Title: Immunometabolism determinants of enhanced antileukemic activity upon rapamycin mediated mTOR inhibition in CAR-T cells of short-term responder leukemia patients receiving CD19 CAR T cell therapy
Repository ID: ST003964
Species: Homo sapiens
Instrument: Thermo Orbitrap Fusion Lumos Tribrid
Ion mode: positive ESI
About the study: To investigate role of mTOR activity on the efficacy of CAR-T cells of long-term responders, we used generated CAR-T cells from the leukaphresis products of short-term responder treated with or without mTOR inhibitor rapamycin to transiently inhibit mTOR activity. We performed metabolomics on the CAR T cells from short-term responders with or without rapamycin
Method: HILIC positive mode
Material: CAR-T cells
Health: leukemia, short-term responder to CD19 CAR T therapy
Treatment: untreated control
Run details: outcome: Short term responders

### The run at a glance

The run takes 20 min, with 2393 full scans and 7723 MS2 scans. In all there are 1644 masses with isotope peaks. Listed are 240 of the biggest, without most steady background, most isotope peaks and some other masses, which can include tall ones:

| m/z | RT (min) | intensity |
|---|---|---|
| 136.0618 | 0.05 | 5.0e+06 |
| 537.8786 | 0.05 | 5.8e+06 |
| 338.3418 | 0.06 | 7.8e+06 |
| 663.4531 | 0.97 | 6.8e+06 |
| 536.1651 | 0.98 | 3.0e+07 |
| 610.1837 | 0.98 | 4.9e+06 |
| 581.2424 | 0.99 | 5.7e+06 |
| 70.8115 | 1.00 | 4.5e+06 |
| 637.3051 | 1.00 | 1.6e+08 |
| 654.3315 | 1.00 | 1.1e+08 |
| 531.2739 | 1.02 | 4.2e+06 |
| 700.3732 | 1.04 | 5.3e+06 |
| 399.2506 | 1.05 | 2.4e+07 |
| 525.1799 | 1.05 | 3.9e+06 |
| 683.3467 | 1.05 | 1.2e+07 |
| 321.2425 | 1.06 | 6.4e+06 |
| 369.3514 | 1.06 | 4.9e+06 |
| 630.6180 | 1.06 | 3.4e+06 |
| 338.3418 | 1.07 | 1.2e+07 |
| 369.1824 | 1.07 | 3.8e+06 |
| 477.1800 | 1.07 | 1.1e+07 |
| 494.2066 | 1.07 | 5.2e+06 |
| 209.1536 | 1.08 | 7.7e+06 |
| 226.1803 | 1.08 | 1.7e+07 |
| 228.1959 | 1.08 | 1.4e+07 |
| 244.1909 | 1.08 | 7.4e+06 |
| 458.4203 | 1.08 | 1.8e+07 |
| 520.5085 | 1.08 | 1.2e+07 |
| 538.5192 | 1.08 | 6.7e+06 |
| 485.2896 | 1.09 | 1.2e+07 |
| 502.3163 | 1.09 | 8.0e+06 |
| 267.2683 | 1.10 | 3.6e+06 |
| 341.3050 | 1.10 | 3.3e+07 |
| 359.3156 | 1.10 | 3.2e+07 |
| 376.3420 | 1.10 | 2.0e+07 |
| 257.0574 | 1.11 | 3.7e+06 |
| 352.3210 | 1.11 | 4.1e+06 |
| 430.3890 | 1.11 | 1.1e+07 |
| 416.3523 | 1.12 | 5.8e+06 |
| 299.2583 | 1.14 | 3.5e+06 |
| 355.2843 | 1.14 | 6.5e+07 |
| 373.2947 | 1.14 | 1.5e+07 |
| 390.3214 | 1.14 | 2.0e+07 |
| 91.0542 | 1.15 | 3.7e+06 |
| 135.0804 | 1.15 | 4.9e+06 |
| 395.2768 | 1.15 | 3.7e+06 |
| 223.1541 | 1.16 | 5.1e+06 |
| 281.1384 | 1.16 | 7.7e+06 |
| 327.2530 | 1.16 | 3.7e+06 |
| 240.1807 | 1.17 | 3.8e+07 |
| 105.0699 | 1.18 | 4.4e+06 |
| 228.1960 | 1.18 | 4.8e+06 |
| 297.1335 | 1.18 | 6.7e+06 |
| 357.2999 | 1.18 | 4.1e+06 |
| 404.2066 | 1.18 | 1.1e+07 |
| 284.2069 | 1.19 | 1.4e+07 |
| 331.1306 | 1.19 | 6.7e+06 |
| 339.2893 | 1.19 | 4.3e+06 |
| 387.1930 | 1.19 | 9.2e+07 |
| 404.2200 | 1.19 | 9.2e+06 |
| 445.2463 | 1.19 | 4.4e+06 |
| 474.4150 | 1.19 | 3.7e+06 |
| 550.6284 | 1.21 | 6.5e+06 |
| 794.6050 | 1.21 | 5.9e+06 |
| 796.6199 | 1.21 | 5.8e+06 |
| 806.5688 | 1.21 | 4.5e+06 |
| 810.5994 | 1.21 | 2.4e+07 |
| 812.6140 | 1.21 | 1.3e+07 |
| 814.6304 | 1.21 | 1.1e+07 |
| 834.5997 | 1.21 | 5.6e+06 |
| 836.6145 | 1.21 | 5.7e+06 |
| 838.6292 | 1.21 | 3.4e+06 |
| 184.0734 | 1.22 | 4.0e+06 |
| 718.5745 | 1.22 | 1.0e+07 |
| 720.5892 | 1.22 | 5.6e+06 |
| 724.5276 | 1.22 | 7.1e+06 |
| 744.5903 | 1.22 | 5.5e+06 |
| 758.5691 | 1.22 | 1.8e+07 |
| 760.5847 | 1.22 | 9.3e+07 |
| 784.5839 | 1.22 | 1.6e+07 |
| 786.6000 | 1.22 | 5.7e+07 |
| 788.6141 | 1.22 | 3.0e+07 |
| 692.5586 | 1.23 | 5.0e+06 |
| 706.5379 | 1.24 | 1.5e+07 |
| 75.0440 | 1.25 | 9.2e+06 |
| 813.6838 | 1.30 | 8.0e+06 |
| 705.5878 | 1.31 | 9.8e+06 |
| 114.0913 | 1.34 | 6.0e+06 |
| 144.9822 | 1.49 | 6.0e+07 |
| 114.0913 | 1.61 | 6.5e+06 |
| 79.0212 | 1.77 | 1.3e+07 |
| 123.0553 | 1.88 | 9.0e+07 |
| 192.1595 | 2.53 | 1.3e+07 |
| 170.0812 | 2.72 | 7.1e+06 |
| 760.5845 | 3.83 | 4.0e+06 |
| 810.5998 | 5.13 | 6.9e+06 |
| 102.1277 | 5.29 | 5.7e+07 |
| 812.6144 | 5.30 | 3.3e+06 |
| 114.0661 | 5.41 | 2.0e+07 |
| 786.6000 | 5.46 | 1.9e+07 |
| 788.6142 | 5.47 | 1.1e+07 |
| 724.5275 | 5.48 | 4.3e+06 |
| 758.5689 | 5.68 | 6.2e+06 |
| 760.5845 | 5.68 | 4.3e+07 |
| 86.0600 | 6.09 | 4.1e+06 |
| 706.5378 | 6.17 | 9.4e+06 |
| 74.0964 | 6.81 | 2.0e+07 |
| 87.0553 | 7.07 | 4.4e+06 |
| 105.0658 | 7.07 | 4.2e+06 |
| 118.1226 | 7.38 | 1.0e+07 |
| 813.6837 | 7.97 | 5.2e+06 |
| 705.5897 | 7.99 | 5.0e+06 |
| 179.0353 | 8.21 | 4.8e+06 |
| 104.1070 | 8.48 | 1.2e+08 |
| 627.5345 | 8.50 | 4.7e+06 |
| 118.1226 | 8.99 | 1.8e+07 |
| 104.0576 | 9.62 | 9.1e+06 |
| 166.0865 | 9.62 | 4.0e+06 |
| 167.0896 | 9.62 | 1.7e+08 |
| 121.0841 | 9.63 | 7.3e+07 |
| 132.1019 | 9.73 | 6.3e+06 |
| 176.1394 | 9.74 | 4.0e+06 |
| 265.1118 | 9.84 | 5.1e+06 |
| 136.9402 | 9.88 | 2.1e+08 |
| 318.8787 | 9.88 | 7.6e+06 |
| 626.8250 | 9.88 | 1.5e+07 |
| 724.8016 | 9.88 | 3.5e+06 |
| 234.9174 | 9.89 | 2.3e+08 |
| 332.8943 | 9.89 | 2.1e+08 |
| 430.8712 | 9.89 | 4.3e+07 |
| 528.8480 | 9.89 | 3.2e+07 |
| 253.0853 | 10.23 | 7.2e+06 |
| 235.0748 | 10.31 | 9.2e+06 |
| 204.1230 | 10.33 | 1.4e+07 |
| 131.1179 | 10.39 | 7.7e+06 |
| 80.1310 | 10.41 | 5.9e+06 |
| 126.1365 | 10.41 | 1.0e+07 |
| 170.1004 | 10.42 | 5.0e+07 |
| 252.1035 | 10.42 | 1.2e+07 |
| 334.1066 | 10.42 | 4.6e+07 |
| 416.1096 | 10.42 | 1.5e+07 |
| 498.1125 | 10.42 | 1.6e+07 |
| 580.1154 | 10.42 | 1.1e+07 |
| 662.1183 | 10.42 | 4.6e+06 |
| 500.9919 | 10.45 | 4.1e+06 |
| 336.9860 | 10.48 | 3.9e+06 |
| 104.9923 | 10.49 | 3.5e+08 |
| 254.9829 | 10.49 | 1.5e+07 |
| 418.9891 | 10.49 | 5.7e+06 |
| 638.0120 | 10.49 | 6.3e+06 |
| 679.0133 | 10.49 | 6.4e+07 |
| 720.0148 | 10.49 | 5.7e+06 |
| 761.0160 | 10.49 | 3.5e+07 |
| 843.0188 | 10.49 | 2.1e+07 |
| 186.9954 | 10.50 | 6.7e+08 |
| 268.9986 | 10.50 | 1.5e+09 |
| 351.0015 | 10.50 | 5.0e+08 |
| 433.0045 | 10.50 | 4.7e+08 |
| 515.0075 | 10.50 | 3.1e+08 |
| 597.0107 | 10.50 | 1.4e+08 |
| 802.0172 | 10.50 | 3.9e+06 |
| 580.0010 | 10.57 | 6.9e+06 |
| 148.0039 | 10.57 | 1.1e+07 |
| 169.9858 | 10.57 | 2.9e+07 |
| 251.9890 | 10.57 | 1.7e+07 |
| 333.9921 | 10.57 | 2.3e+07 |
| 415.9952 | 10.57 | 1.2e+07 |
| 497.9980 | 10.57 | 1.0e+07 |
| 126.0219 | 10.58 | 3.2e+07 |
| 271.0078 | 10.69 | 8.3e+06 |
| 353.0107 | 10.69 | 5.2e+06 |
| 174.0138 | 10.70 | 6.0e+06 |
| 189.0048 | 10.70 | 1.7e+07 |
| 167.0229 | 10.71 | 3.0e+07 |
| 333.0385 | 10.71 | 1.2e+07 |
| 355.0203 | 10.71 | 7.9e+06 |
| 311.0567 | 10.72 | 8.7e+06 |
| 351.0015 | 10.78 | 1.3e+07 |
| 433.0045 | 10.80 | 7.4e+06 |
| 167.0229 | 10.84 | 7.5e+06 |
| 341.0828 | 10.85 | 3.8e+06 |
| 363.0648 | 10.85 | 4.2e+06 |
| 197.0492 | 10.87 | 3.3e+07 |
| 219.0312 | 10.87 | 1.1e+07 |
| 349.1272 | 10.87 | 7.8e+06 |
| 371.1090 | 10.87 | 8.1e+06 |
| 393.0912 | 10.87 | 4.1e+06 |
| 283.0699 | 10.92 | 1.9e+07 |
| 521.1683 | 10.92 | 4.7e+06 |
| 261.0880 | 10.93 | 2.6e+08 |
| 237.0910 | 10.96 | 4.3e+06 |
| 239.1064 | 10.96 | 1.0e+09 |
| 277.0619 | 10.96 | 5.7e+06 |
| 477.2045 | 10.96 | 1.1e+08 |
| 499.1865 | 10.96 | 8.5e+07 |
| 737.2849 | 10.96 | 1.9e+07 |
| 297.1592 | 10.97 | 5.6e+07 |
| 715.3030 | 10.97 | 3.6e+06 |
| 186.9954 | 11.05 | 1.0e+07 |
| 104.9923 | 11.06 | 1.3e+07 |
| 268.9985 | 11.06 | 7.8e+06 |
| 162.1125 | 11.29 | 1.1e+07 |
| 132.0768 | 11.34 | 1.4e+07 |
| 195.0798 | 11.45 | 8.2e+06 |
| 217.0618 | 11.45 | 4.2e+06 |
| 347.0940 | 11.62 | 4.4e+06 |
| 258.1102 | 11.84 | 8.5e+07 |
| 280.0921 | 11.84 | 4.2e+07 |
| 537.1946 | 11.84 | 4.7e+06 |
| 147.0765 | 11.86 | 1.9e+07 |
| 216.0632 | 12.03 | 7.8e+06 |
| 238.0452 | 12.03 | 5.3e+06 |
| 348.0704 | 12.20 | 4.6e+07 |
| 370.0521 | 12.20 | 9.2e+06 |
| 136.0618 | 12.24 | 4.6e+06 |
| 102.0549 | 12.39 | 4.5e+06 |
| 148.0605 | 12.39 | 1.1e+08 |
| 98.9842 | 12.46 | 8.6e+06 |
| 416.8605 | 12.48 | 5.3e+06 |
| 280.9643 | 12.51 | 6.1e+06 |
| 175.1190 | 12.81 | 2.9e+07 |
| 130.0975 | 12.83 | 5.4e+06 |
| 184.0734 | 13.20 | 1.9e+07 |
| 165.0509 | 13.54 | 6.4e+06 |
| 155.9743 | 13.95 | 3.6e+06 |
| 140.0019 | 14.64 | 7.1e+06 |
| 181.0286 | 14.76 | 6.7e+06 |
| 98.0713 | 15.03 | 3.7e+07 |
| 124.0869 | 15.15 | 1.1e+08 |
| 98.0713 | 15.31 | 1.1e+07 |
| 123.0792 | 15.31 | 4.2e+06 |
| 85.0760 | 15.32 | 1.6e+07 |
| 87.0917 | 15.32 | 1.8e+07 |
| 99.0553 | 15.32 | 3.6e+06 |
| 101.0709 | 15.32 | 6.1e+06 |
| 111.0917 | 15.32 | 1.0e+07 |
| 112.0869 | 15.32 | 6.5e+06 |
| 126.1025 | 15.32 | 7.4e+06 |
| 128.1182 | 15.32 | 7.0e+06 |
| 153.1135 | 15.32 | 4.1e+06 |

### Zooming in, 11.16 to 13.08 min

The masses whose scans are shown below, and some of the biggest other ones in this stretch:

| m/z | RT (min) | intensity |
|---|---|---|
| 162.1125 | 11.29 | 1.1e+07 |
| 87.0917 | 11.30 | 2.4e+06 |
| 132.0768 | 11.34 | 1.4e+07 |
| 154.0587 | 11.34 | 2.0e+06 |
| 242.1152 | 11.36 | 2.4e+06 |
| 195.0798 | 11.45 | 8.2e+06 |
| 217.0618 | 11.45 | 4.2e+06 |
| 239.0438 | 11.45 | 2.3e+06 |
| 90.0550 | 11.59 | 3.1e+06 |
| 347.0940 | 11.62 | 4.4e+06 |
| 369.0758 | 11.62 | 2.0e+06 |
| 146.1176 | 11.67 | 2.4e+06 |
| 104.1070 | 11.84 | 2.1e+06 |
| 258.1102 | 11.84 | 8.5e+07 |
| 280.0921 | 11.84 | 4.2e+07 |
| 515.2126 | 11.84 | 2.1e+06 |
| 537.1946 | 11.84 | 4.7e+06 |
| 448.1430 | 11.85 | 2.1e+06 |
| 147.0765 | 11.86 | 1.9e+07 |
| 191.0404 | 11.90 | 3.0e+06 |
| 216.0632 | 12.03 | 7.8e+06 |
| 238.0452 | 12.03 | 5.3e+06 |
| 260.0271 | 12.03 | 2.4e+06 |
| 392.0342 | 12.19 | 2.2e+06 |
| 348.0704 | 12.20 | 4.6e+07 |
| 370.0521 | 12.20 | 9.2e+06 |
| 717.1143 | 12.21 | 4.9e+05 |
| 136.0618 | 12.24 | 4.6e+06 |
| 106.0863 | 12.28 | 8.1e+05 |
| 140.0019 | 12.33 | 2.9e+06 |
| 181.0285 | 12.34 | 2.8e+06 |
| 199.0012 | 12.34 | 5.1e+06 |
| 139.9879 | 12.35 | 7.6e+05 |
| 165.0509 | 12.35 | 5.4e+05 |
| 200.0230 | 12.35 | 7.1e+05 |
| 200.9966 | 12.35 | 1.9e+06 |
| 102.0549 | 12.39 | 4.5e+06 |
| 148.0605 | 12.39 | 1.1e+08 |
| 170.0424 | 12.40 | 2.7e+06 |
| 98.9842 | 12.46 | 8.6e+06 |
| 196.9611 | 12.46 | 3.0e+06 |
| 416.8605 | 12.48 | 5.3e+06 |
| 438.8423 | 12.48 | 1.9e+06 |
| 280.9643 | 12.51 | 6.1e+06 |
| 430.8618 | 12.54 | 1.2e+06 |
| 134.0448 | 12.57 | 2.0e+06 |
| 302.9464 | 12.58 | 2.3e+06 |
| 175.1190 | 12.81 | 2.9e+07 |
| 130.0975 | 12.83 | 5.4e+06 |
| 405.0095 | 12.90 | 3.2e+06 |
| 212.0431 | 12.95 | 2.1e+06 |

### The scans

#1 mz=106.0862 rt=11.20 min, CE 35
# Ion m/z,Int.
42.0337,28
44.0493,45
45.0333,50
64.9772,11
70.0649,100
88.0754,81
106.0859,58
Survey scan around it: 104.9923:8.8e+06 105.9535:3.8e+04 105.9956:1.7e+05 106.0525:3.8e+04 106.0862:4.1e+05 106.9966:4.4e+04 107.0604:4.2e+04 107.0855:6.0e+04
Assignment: [M+H]+ of Diethanolamine (C4H11NO2); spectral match. C(CO)NCCO. Belongs to Organic nitrogen compounds > Organonitrogen compounds.
Peak assignments: 42.0337 = C2H4N+; 44.0493 = C2H6N+; 45.0333 = C2H5O+; 70.0649 = C4H8N+; 88.0754 = C4H10NO+; 106.0859 = C4H12NO2+ (precursor)

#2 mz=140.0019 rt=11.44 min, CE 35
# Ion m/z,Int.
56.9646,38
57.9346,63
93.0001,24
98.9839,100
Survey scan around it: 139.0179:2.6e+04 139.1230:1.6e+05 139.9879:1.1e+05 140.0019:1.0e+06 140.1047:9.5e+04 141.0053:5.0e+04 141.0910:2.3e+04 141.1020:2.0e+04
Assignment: Likely inorganic or metal-containing ion.

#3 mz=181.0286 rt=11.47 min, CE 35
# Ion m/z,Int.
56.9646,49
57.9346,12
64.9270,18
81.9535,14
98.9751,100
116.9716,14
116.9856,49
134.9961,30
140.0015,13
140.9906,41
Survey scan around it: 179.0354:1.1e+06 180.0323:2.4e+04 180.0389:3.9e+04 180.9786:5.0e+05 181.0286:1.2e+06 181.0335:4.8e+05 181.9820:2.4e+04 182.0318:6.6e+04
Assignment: Likely inorganic or metal-containing ion.

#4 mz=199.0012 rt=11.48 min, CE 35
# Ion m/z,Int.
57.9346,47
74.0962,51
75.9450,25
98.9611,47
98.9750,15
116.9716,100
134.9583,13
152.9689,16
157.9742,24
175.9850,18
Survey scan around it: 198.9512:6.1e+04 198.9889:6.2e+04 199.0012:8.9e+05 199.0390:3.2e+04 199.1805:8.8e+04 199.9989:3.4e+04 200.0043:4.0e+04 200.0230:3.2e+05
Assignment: Likely inorganic or metal-containing ion.

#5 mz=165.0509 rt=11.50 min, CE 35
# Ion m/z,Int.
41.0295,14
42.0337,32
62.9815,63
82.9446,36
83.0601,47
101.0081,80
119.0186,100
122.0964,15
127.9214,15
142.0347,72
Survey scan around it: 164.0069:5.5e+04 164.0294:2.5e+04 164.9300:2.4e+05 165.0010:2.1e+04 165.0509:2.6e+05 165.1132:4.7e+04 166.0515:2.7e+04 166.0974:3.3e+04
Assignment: Reads as magnesium adduct ion (MgC6H9N2O2+). The spectrum may be mixed.

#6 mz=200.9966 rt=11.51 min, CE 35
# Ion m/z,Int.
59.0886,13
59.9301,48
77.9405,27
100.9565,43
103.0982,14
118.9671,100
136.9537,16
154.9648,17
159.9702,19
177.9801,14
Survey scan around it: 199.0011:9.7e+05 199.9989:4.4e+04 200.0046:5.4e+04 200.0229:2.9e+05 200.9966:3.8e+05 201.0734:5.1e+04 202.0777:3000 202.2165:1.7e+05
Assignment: Likely inorganic or metal-containing ion.

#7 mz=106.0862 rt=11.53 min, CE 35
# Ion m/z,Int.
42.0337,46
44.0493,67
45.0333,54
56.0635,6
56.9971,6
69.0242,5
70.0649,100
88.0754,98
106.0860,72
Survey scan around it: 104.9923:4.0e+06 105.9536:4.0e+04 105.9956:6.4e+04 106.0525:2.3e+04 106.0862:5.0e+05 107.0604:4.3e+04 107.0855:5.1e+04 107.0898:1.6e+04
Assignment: Diethanolamine, C4H11NO2, [M+H]+, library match (level 2). SMILES OCCNCCO No standard was run, so an isomer is possible. Compound class: Organic nitrogen compounds > Organonitrogen compounds.
Peak assignments: 42.0337 = C2H4N+; 44.0493 = C2H6N+; 45.0333 = C2H5O+; 70.0649 = C4H8N+; 88.0754 = C4H10NO+; 106.0860 = C4H12NO2+ (precursor)

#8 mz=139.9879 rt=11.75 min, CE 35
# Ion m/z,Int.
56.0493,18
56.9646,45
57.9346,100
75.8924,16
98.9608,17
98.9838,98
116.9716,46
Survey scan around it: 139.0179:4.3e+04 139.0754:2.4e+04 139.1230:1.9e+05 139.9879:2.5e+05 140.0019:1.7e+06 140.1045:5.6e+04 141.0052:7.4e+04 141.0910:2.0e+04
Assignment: Likely inorganic or metal-containing ion. The spectrum may be mixed.

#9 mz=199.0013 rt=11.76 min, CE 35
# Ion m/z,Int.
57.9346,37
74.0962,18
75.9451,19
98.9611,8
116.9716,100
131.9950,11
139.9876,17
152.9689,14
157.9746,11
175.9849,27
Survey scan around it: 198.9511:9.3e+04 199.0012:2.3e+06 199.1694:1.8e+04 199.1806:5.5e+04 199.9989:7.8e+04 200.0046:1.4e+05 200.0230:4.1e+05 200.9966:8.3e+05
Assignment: Likely inorganic or metal-containing ion.

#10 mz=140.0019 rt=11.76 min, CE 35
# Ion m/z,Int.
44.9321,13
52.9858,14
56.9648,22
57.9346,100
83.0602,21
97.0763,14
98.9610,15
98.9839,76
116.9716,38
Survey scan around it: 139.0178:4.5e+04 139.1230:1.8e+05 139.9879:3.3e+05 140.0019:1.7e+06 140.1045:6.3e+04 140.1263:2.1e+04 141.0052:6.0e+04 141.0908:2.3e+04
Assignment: Likely inorganic or metal-containing ion.

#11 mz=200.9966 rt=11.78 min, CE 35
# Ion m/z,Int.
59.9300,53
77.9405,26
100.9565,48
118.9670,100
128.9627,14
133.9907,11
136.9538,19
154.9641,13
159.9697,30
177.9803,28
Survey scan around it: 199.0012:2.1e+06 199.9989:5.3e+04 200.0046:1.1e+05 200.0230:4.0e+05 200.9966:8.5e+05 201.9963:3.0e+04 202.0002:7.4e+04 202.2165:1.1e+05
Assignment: Likely inorganic or metal-containing ion.

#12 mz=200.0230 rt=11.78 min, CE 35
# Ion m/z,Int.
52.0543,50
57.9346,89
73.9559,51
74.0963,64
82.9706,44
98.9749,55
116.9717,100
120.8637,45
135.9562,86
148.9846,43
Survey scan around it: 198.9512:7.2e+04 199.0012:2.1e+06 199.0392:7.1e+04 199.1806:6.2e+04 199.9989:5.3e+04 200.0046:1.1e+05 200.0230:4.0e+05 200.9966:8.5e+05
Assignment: Likely inorganic or metal-containing ion.

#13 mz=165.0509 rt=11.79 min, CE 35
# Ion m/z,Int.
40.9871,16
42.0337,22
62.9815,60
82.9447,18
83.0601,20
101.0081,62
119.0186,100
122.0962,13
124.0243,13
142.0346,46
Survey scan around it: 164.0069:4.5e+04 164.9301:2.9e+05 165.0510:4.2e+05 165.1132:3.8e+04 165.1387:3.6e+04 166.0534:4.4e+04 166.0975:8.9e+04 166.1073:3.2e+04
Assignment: Reads as magnesium adduct ion (MgC6H9N2O2+).

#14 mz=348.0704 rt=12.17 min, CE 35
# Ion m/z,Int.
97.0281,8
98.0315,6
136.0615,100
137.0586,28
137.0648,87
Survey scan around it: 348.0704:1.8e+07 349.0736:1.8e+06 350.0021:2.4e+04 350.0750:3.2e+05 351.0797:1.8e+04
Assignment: [M+H]+ of C10H14N5O7P; probably adenosine 5'-monophosphate, Nc1ncnc2c1ncn2C1OC(COP(=O)(O)O)C(O)C1O or a near isomer. Class: Purine nucleotides.
Structure candidates for C10H14N5O7P [M+H]+, most likely first: adenosine 5'-monophosphate, Nc1ncnc2c1ncn2C1OC(COP(=O)(O)O)C(O)C1O, p=0.27; 2'-Adenylic acid, Nc1ncnc2c1ncn2C1OC(CO)C(O)C1OP(=O)(O)O, p=0.08; 3'-AMP, Nc1ncnc2c1ncn2C1OC(CO)C(OP(=O)(O)O)C1O, p=0.04; Alpha-adenosine monophosphate, Nc1ncnc2ncn(C3OC(COP(=O)(O)O)C(O)C3O)c12, p=0.03; 7-(5-O-phosphono-ribofuranosyl)-7H-purin-2-amine, N=c1nc2ncn(C3OC(COP(=O)(O)O)C(O)C3O)c2c[nH]1, p=0.03; other, p=0.55
Peak assignments: 97.0281 = C5H5O2+; 136.0615 = C5H6N5+

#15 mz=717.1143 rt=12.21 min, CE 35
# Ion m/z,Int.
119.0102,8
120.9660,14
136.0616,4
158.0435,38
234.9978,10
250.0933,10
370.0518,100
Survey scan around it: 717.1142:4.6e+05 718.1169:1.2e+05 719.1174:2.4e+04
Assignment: Comes out with scan 14, and the two masses fit one molecule, C10H14N5O7P, as [M+H]+ there and [2M+Na]+ here. That would make the ion C20H28N10NaO14P2+.
Peak assignments: 119.0102 = C5H4NaO2+; 136.0616 = C5H6N5+

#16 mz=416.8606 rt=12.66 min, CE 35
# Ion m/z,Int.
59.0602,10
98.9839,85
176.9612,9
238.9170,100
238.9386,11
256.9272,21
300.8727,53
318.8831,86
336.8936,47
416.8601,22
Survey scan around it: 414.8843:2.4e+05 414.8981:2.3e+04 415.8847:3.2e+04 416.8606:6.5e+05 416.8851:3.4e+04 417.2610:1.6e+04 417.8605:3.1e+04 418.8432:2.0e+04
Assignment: Likely inorganic or metal-containing ion.

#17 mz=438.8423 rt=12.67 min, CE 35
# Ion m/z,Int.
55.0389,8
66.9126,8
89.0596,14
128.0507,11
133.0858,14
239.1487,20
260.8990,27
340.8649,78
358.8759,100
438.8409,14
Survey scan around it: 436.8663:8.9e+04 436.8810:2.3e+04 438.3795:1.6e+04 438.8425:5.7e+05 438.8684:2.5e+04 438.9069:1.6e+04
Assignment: Likely inorganic or metal-containing ion.

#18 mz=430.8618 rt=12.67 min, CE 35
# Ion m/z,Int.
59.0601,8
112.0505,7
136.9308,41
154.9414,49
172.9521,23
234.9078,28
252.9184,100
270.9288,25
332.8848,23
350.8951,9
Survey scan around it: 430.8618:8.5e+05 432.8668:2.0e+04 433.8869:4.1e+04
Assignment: Likely inorganic or metal-containing ion.

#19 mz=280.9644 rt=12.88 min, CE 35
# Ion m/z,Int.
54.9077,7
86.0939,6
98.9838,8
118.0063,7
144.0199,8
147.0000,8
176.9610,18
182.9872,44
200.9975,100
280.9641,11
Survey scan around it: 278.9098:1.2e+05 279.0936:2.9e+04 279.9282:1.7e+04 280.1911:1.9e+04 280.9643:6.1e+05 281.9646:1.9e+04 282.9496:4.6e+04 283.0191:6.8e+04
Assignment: Precursor loses HPO3 to 200.9975, H3PO4 to 182.9872. Formula candidates: C6H11KO6PS+ 0.12. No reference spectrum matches.

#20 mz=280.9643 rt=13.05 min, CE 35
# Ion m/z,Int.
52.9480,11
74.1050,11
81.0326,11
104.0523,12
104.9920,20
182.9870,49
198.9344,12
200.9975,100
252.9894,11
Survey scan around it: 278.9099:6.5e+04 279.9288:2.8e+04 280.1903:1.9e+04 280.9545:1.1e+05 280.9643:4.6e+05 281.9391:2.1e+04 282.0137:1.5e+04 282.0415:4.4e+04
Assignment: Precursor loses HPO3 to 200.9975, H3PO4 to 182.9870. Formula: undetermined. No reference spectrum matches.

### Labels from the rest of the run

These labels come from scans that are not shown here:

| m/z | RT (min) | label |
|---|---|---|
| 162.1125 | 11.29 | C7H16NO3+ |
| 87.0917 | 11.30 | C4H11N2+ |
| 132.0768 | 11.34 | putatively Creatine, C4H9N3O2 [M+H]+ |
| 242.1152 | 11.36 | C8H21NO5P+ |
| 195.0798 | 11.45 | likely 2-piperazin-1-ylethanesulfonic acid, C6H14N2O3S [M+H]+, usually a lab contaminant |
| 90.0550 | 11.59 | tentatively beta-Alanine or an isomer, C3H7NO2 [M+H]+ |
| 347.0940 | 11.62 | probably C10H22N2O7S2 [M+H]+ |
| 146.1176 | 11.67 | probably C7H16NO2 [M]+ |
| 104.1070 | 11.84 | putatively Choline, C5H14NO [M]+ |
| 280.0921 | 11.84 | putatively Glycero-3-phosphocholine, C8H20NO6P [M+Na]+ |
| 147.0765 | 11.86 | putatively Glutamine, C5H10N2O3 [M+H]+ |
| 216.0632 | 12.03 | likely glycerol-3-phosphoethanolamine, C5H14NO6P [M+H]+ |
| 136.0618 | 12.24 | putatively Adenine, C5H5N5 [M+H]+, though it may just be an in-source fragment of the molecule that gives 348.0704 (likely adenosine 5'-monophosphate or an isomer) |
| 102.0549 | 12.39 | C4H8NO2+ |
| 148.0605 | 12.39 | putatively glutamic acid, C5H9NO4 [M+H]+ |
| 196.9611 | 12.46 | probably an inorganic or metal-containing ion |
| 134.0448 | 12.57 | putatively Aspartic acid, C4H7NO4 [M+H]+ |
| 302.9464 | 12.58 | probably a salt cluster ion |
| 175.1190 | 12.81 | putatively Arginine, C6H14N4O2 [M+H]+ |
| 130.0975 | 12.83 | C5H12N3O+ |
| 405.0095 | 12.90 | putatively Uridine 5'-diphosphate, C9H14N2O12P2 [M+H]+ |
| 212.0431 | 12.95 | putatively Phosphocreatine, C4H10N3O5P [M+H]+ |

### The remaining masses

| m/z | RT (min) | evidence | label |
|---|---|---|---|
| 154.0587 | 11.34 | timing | probably [M+Na]+ of the molecule that gives 132.0768 (putatively Creatine) |
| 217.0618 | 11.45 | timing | probably [M+Na]+ of the molecule that gives 195.0798 (likely 2-piperazin-1-ylethanesulfonic acid), usually a lab contaminant |
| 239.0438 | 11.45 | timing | probably [M+2Na-H]+ of the molecule that gives 195.0798 (likely 2-piperazin-1-ylethanesulfonic acid), usually a lab contaminant |
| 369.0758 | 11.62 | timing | probably [M+Na]+ of the molecule that gives 347.0940 (C10H22N2O7S2) |
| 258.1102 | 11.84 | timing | probably [M+H]+ of the molecule that gives 280.0921 (putatively Glycero-3-phosphocholine) |
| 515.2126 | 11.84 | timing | probably [2M+H]+ of the molecule that gives 280.0921 (putatively Glycero-3-phosphocholine) |
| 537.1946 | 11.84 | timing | probably [2M+Na]+ of the molecule that gives 280.0921 (putatively Glycero-3-phosphocholine) |
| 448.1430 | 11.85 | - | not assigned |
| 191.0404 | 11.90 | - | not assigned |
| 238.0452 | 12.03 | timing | probably [M+Na]+ of the molecule that gives 216.0632 (likely glycerol-3-phosphoethanolamine) |
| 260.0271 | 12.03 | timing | probably [M+2Na-H]+ of the molecule that gives 216.0632 (likely glycerol-3-phosphoethanolamine) |
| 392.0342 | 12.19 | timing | probably [M+2Na-H]+ of the molecule that gives 348.0704 (likely adenosine 5'-monophosphate or an isomer) |
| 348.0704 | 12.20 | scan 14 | likely adenosine 5'-monophosphate or an isomer, C10H14N5O7P [M+H]+ |
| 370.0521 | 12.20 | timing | probably [M+Na]+ of the molecule that gives 348.0704 (likely adenosine 5'-monophosphate or an isomer) |
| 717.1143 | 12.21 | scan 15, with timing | probably [2M+Na]+ of the molecule that gives 348.0704 (likely adenosine 5'-monophosphate or an isomer) |
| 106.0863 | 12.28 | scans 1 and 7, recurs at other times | putatively Diethanolamine, C4H11NO2 [M+H]+, usually a lab contaminant (perhaps background, or a peak's tail) |
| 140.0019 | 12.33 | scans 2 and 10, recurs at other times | probably an inorganic or metal-containing ion (perhaps background, or a peak's tail) |
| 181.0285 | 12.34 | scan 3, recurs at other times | probably an inorganic or metal-containing ion (perhaps background, or a peak's tail) |
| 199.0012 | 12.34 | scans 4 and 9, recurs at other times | probably an inorganic or metal-containing ion (perhaps background, or a peak's tail) |
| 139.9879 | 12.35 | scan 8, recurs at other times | probably an inorganic or metal-containing ion (perhaps background, or a peak's tail) |
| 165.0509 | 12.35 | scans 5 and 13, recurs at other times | probably a magnesium adduct ion (perhaps background, or a peak's tail) |
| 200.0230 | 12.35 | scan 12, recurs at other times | probably an inorganic or metal-containing ion (perhaps background, or a peak's tail) |
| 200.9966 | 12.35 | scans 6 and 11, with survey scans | probably an isotope peak of 199.0012 |
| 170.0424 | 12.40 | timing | probably [M+Na]+ of the molecule that gives 148.0605 (putatively glutamic acid) |
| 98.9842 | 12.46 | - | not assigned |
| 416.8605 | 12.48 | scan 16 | probably an inorganic or metal-containing ion |
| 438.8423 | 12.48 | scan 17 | probably an inorganic or metal-containing ion |
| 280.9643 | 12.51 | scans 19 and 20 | not assigned |
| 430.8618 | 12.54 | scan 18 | probably an inorganic or metal-containing ion |

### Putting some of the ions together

- At 11.34 min, 2 masses probably come from one molecule, putatively Creatine (C4H9N3O2): 132.0768 [M+H]+ and 154.0587 [M+Na]+.
- At 11.45 min, 3 masses probably come from one molecule, likely 2-piperazin-1-ylethanesulfonic acid (C6H14N2O3S), usually a lab contaminant: 195.0798 [M+H]+, 217.0618 [M+Na]+ and 239.0438 [M+2Na-H]+.
- At 11.62 min, 2 masses probably come from one molecule, C10H22N2O7S2: 347.0940 [M+H]+ and 369.0758 [M+Na]+.
- At 11.84 min, 4 masses probably come from one molecule, putatively Glycero-3-phosphocholine (C8H20NO6P): 280.0921 [M+Na]+, 258.1102 [M+H]+, 515.2126 [2M+H]+ and 537.1946 [2M+Na]+.
- At 12.03 min, 3 masses probably come from one molecule, likely glycerol-3-phosphoethanolamine (C5H14NO6P): 216.0632 [M+H]+, 238.0452 [M+Na]+ and 260.0271 [M+2Na-H]+.
- At 12.20 min, 4 masses probably come from one molecule, likely adenosine 5'-monophosphate or an isomer (C10H14N5O7P): 348.0704 [M+H]+, 370.0521 [M+Na]+, 392.0342 [M+2Na-H]+ and 717.1143 [2M+Na]+.
- At 12.39 min, 2 masses probably come from one molecule, putatively glutamic acid (C5H9NO4): 148.0605 [M+H]+ and 170.0424 [M+Na]+.